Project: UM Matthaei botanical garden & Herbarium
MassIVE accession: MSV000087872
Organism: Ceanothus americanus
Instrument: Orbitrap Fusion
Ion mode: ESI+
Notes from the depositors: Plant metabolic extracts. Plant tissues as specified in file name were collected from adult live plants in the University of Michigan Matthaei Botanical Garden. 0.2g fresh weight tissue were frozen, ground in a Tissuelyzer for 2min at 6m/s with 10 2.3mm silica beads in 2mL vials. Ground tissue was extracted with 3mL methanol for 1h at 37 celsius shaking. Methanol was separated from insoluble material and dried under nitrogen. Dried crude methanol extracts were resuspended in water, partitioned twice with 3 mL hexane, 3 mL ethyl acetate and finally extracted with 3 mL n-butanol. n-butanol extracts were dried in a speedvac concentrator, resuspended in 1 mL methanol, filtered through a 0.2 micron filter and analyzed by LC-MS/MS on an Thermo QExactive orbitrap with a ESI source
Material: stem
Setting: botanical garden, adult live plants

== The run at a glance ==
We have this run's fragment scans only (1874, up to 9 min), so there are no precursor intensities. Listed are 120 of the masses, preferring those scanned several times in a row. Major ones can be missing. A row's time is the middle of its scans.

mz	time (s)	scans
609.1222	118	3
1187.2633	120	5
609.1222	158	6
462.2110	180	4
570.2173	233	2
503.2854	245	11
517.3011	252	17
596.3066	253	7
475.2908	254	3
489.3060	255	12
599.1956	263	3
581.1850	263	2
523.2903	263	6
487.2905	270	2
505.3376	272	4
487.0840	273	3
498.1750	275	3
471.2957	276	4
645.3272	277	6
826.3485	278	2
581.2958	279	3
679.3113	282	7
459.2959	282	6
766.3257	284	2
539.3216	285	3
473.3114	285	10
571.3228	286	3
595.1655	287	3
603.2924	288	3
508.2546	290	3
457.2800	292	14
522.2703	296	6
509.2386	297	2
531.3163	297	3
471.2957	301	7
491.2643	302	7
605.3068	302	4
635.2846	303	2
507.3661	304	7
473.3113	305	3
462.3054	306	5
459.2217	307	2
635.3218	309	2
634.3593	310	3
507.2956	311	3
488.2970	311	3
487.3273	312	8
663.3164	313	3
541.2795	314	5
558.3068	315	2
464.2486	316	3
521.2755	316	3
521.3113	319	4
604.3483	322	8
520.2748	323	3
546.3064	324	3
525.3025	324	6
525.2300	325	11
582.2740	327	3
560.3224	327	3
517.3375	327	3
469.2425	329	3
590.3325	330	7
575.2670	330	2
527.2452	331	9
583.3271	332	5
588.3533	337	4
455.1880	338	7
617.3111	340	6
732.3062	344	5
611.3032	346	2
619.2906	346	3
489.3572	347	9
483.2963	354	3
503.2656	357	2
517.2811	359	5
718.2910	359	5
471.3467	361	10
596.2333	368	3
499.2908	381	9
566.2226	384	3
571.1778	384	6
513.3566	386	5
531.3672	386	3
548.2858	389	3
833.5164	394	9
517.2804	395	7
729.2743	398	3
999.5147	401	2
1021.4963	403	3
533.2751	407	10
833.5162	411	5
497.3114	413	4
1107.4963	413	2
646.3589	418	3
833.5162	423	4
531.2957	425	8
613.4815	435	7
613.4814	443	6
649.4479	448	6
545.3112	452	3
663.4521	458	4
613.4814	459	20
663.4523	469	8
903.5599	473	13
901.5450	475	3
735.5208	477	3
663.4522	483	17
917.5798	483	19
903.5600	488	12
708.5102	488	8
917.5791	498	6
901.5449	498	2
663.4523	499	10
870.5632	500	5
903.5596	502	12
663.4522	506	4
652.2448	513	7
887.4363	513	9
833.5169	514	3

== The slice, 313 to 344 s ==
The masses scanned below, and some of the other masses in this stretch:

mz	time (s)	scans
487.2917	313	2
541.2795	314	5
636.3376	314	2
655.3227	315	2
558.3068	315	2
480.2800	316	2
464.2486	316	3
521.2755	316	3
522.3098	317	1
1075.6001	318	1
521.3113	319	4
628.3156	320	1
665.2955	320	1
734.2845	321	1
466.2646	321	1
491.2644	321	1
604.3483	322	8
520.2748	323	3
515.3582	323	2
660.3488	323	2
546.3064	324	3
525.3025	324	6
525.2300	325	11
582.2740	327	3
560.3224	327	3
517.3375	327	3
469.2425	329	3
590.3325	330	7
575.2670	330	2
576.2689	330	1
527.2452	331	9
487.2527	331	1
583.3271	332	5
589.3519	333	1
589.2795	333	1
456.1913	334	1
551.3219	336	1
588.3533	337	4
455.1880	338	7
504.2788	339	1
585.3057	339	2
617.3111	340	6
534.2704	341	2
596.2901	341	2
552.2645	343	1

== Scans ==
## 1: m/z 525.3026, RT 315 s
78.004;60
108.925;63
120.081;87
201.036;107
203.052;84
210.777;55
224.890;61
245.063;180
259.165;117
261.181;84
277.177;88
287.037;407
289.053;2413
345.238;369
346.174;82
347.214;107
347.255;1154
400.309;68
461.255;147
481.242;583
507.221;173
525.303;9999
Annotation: Ion C26H46NaO9+, likely [M+Na]+ of C26H46O9; structure open.
Peaks:
m/z 525.303 C26H46NaO9+ precursor
m/z 481.242 C23H38NaO9+
m/z 347.255 C20H36NaO3+
m/z 289.053 C9H14NaO9+
m/z 287.037 C9H12NaO9+
m/z 245.063 C8H14NaO7+
m/z 201.036 C6H10NaO6+

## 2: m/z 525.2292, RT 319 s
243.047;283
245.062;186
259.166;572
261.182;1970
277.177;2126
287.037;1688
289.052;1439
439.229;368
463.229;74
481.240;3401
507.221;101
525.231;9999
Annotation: Ion C24H38NaO11+, likely [M+Na]+ of C24H38O11; structure open.
Peaks:
m/z 525.231 C24H38NaO11+ precursor
m/z 481.240 C23H38NaO9+
m/z 439.229 C21H36NaO8+
m/z 289.052 C9H14NaO9+
m/z 287.037 C9H12NaO9+
m/z 277.177 C15H26NaO3+
m/z 261.182 C15H26NaO2+
m/z 259.166 C15H24NaO2+
m/z 245.062 C8H14NaO7+
m/z 243.047 C8H12NaO7+

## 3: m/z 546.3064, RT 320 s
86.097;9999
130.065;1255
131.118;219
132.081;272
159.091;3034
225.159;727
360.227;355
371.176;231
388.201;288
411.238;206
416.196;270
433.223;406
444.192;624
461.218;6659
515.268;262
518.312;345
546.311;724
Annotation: Ion C31H40N5O4+, likely [M+H]+ of C31H39N5O4; structure open. A better scan would help confirm this.
Peaks:
m/z 546.311 C31H40N5O4+ precursor
m/z 461.218 C26H29N4O4+
m/z 444.192 C26H26N3O4+
m/z 433.223 C25H29N4O3+
m/z 225.159 C12H21N2O2+
m/z 159.091 C10H11N2+
m/z 130.065 C9H8N+
m/z 86.097 C5H12N+

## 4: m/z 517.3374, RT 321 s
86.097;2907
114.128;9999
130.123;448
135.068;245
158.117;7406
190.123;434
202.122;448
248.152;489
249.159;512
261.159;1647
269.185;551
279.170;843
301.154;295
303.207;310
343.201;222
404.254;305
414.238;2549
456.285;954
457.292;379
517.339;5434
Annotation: Ion C28H45N4O5+, likely [M+H]+ of C28H44N4O5; structure open.
Peaks:
m/z 517.339 C28H45N4O5+ precursor
m/z 456.285 C26H38N3O4+
m/z 414.238 C23H32N3O4+
m/z 279.170 C15H23N2O3+
m/z 269.185 C14H25N2O3+
m/z 261.159 C15H21N2O2+
m/z 249.159 C14H21N2O2+
m/z 202.122 C13H16NO+
m/z 190.123 C12H16NO+
m/z 158.117 C8H16NO2+
m/z 130.123 C7H16NO+
m/z 114.128 C7H16N+
m/z 86.097 C5H12N+

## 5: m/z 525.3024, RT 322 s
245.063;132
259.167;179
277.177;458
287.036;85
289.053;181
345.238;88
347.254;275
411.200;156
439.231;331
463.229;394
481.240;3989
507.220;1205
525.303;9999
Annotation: Best ion formula, uncertain: C26H46NaO9+.
Peaks:
m/z 525.303 C26H46NaO9+ precursor
m/z 481.240 C23H38NaO9+
m/z 289.053 C9H14NaO9+
m/z 277.177 C15H26NaO3+
m/z 259.167 C15H24NaO2+

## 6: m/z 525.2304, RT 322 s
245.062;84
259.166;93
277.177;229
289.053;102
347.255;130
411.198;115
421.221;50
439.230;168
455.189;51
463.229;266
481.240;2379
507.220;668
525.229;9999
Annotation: Ion C24H38NaO11+, likely [M+Na]+ of C24H38O11; structure open.
Peaks:
m/z 525.229 C24H38NaO11+ precursor
m/z 507.220 C24H36NaO10+
m/z 481.240 C23H38NaO9+
m/z 463.229 C23H36NaO8+
m/z 439.230 C21H36NaO8+
m/z 411.198 C19H32NaO8+
m/z 347.255 C20H36NaO3+
m/z 289.053 C9H14NaO9+
m/z 277.177 C15H26NaO3+

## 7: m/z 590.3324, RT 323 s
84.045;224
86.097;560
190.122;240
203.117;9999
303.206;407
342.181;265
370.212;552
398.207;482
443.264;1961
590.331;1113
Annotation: Ion C33H44N5O5+, likely [M+H]+ of C33H43N5O5; structure open.
Peaks:
m/z 590.331 C33H44N5O5+ precursor
m/z 443.264 C24H35N4O4+
m/z 398.207 C22H28N3O4+
m/z 370.212 C21H28N3O3+
m/z 203.117 C12H15N2O+
m/z 86.097 C5H12N+

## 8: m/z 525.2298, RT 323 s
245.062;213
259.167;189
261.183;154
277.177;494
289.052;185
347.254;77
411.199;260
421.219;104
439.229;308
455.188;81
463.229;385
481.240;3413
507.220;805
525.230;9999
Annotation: Ion C24H38NaO11+, likely [M+Na]+ of C24H38O11; structure open. A better scan would help confirm this.
Peaks:
m/z 525.230 C24H38NaO11+ precursor
m/z 507.220 C24H36NaO10+
m/z 481.240 C23H38NaO9+
m/z 463.229 C23H36NaO8+
m/z 439.229 C21H36NaO8+
m/z 411.199 C19H32NaO8+
m/z 289.052 C9H14NaO9+
m/z 277.177 C15H26NaO3+
m/z 261.183 C15H26NaO2+
m/z 259.167 C15H24NaO2+

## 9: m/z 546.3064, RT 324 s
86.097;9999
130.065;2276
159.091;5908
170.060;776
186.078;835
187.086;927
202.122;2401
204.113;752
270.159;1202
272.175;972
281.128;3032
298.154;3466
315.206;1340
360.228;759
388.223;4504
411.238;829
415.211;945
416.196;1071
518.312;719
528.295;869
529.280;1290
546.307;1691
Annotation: Ion C31H40N5O4+, likely [M+H]+ of C31H39N5O4; structure open.
Peaks:
m/z 546.307 C31H40N5O4+ precursor
m/z 529.280 C31H37N4O4+
m/z 528.295 C31H38N5O3+
m/z 518.312 C30H40N5O3+
m/z 416.196 C25H26N3O3+
m/z 411.238 C23H31N4O3+
m/z 388.223 C21H30N3O4+
m/z 360.228 C20H30N3O3+
m/z 315.206 C19H27N2O2+
m/z 298.154 C17H20N3O2+
m/z 281.128 C17H17N2O2+
m/z 272.175 C16H22N3O+
m/z 270.159 C16H20N3O+
m/z 204.113 C11H14N3O+
m/z 202.122 C13H16NO+
m/z 187.086 C11H11N2O+
m/z 186.078 C9H8N5+
m/z 170.060 C11H8NO+
m/z 159.091 C10H11N2+
m/z 130.065 C9H8N+
m/z 86.097 C5H12N+

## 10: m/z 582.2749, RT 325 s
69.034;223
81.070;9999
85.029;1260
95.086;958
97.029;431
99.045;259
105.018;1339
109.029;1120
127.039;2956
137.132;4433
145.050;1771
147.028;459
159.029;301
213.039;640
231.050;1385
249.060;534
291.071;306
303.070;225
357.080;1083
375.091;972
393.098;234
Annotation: Ion C25H44NO14+, likely [M+NH4]+ of C25H40O14; structure open.
Peaks:
m/z 249.060 C9H13O8+
m/z 231.050 C9H11O7+
m/z 213.039 C9H9O6+
m/z 147.028 C5H7O5+
m/z 145.050 C6H9O4+
m/z 137.132 C10H17+
m/z 127.039 C6H7O3+
m/z 109.029 C6H5O2+
m/z 105.018 C3H5O4+
m/z 97.029 C5H5O2+
m/z 95.086 C7H11+
m/z 85.029 C4H5O2+
m/z 81.070 C6H9+

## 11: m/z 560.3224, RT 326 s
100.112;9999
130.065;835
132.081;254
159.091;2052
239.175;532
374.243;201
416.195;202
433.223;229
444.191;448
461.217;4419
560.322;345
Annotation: Ion C32H42N5O4+, likely [M+H]+ of C32H41N5O4; structure open.
Peaks:
m/z 560.322 C32H42N5O4+ precursor
m/z 461.217 C26H29N4O4+
m/z 444.191 C26H26N3O4+
m/z 239.175 C13H23N2O2+
m/z 159.091 C10H11N2+
m/z 130.065 C9H8N+
m/z 100.112 C6H14N+

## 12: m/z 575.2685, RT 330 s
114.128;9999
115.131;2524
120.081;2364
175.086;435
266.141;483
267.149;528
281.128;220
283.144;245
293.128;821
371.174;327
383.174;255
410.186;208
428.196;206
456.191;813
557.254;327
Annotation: Ranked ion formulas (unconfirmed): C32H39N4O4S+ 0.21; C28H39N4O9+ 0.12. Fragments with one fitting formula: 120.081 C8H10N+, 114.128 C7H16N+. Possible markers: 120.081 (phenylalanine immonium).

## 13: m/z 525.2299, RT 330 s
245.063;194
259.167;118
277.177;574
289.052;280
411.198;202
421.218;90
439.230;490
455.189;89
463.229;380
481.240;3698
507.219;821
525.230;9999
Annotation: Ion C24H38NaO11+, likely [M+Na]+ of C24H38O11; structure open.
Peaks:
m/z 525.230 C24H38NaO11+ precursor
m/z 507.219 C24H36NaO10+
m/z 481.240 C23H38NaO9+
m/z 463.229 C23H36NaO8+
m/z 439.230 C21H36NaO8+
m/z 411.198 C19H32NaO8+
m/z 289.052 C9H14NaO9+
m/z 277.177 C15H26NaO3+
m/z 245.063 C8H14NaO7+

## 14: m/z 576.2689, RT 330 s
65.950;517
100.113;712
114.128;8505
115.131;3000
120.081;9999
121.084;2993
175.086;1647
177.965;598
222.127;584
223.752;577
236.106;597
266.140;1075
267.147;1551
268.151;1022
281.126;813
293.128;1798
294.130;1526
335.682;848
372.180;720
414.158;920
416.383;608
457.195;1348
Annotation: Fragments with one fitting formula: 120.081 C8H10N+, 114.128 C7H16N+, 100.113 C6H14N+. Possible markers: 120.081 (phenylalanine immonium).

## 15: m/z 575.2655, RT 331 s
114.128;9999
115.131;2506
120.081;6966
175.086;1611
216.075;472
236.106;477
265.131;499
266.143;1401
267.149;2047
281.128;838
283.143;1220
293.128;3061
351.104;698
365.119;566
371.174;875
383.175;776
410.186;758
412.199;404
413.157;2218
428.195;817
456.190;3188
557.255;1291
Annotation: Formula C25H32F2N10O4 ([M+H]+), rings plus double bonds: 14. No structure assigned.
Peaks:
m/z 557.255 C25H31F2N10O3+
m/z 266.143 C9H18F2N5O2+
m/z 120.081 C8H10N+
m/z 114.128 C7H16N+

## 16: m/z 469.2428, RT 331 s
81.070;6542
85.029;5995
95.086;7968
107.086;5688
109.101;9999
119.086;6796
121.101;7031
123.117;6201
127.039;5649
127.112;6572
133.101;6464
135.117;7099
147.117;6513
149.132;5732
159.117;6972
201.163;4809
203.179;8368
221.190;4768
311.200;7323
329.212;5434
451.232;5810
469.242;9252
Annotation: Best ion formula, uncertain: C24H37O9+.
Peaks:
m/z 469.242 C24H37O9+ precursor
m/z 451.232 C24H35O8+
m/z 329.212 C21H29O3+
m/z 311.200 C21H27O2+
m/z 221.190 C15H25O+
m/z 203.179 C15H23+
m/z 159.117 C12H15+
m/z 149.132 C11H17+
m/z 147.117 C11H15+
m/z 135.117 C10H15+
m/z 133.101 C10H13+
m/z 127.112 C8H15O+
m/z 127.039 C6H7O3+
m/z 123.117 C9H15+
m/z 121.101 C9H13+
m/z 119.086 C9H11+
m/z 109.101 C8H13+
m/z 107.086 C8H11+
m/z 95.086 C7H11+
m/z 85.029 C4H5O2+
m/z 81.070 C6H9+

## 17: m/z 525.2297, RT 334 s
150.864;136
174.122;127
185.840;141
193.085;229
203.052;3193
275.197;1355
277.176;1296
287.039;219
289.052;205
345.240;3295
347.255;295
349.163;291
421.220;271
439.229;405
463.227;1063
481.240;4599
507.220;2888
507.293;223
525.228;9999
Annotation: Ion C24H38NaO11+, likely [M+Na]+ of C24H38O11; structure open. A better scan would help confirm this.
Peaks:
m/z 525.228 C24H38NaO11+ precursor
m/z 507.220 C24H36NaO10+
m/z 481.240 C23H38NaO9+
m/z 439.229 C21H36NaO8+
m/z 421.220 C21H34NaO7+
m/z 349.163 C17H26NaO6+
m/z 347.255 C20H36NaO3+
m/z 345.240 C20H34NaO3+
m/z 277.176 C15H26NaO3+
m/z 275.197 C16H28NaO2+
m/z 203.052 C6H12NaO6+
m/z 193.085 C11H13O3+

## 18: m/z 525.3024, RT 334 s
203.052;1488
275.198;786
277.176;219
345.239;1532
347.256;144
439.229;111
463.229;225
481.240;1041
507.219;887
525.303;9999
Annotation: Ion C26H46NaO9+, likely [M+Na]+ of C26H46O9; structure open. Likely class: Prenol lipids.
Peaks:
m/z 525.303 C26H46NaO9+ precursor
m/z 481.240 C23H38NaO9+
m/z 439.229 C21H36NaO8+
m/z 347.256 C20H36NaO3+
m/z 345.239 C20H34NaO3+
m/z 277.176 C15H26NaO3+
m/z 275.198 C16H28NaO2+
m/z 203.052 C6H12NaO6+

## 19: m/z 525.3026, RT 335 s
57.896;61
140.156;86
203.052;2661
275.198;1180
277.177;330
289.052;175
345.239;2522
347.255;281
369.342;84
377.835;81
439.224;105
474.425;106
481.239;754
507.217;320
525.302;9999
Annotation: Ion C26H46NaO9+, likely [M+Na]+ of C26H46O9; structure open.
Peaks:
m/z 525.302 C26H46NaO9+ precursor
m/z 481.239 C23H38NaO9+
m/z 347.255 C20H36NaO3+
m/z 345.239 C20H34NaO3+
m/z 289.052 C9H14NaO9+
m/z 277.177 C15H26NaO3+
m/z 275.198 C16H28NaO2+
m/z 203.052 C6H12NaO6+

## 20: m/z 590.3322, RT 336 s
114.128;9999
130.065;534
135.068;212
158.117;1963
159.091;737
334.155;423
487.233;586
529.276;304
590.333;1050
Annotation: Best ion formula, uncertain: C33H44N5O5+.
Peaks:
m/z 590.333 C33H44N5O5+ precursor
m/z 487.233 C28H31N4O4+
m/z 334.155 C20H20N3O2+
m/z 159.091 C10H11N2+
m/z 158.117 C8H16NO2+
m/z 130.065 C9H8N+
m/z 114.128 C7H16N+

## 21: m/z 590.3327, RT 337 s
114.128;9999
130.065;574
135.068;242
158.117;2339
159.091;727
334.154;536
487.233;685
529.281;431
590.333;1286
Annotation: Best ion formula, uncertain: C33H44N5O5+.
Peaks:
m/z 590.333 C33H44N5O5+ precursor
m/z 529.281 C31H37N4O4+
m/z 487.233 C28H31N4O4+
m/z 334.154 C20H20N3O2+
m/z 159.091 C10H11N2+
m/z 158.117 C8H16NO2+
m/z 130.065 C9H8N+
m/z 114.128 C7H16N+

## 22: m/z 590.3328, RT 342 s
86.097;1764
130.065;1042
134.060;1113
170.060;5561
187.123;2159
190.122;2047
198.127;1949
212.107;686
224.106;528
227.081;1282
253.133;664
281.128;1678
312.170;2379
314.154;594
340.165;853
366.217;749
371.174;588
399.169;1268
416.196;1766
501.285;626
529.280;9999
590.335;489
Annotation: Ion C33H44N5O5+, likely [M+H]+ of C33H43N5O5; structure open. Likely class: Carboxylic acids and derivatives.
Peaks:
m/z 590.335 C33H44N5O5+ precursor
m/z 529.280 C31H37N4O4+
m/z 501.285 C30H37N4O3+
m/z 416.196 C25H26N3O3+
m/z 366.217 C22H28N3O2+
m/z 340.165 C19H22N3O3+
m/z 314.154 C22H20NO+
m/z 312.170 C18H22N3O2+
m/z 281.128 C17H17N2O2+
m/z 253.133 C16H17N2O+
m/z 227.081 C13H11N2O2+
m/z 212.107 C14H14NO+
m/z 198.127 C14H16N+
m/z 190.122 C12H16NO+
m/z 187.123 C12H15N2+
m/z 170.060 C11H8NO+
m/z 134.060 C8H8NO+
m/z 130.065 C9H8N+
m/z 86.097 C5H12N+

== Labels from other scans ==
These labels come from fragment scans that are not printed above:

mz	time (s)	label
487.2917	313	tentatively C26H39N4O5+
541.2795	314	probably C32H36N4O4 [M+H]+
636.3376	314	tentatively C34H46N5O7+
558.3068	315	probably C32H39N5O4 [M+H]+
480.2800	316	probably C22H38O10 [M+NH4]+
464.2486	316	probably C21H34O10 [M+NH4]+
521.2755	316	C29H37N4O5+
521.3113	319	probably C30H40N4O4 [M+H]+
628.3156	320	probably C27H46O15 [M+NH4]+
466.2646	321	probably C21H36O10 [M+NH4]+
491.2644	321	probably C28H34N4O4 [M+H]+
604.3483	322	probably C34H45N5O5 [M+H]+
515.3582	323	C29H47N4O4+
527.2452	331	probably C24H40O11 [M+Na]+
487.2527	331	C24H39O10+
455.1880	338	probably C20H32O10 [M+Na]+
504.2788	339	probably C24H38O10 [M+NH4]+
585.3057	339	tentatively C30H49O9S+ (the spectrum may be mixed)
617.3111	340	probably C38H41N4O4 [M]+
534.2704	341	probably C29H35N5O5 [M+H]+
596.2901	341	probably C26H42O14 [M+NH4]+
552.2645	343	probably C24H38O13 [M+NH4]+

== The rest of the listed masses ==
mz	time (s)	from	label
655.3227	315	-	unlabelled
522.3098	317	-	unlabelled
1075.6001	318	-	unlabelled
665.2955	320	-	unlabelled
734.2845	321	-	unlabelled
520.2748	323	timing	probably [M+NH4]+ of the molecule that gives 525.2300 (C24H38O11)
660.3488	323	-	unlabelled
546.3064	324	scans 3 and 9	probably C31H39N5O4 [M+H]+
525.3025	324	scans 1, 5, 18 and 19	probably C26H46O9 [M+Na]+
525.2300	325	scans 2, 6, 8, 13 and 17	probably C24H38O11 [M+Na]+
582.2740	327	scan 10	probably C25H40O14 [M+NH4]+
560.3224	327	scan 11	probably C32H41N5O4 [M+H]+
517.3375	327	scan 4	probably C28H44N4O5 [M+H]+
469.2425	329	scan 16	tentatively C24H37O9+
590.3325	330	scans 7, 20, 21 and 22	probably C33H43N5O5 [M+H]+
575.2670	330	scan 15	probably C25H32F2N10O4 [M+H]+
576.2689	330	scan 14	unlabelled
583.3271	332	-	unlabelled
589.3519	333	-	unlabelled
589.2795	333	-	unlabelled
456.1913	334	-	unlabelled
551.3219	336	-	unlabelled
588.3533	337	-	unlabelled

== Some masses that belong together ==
- At 325 s, 2 masses probably come from one molecule, C24H38O11: 525.2300 [M+Na]+ and 520.2748 [M+NH4]+.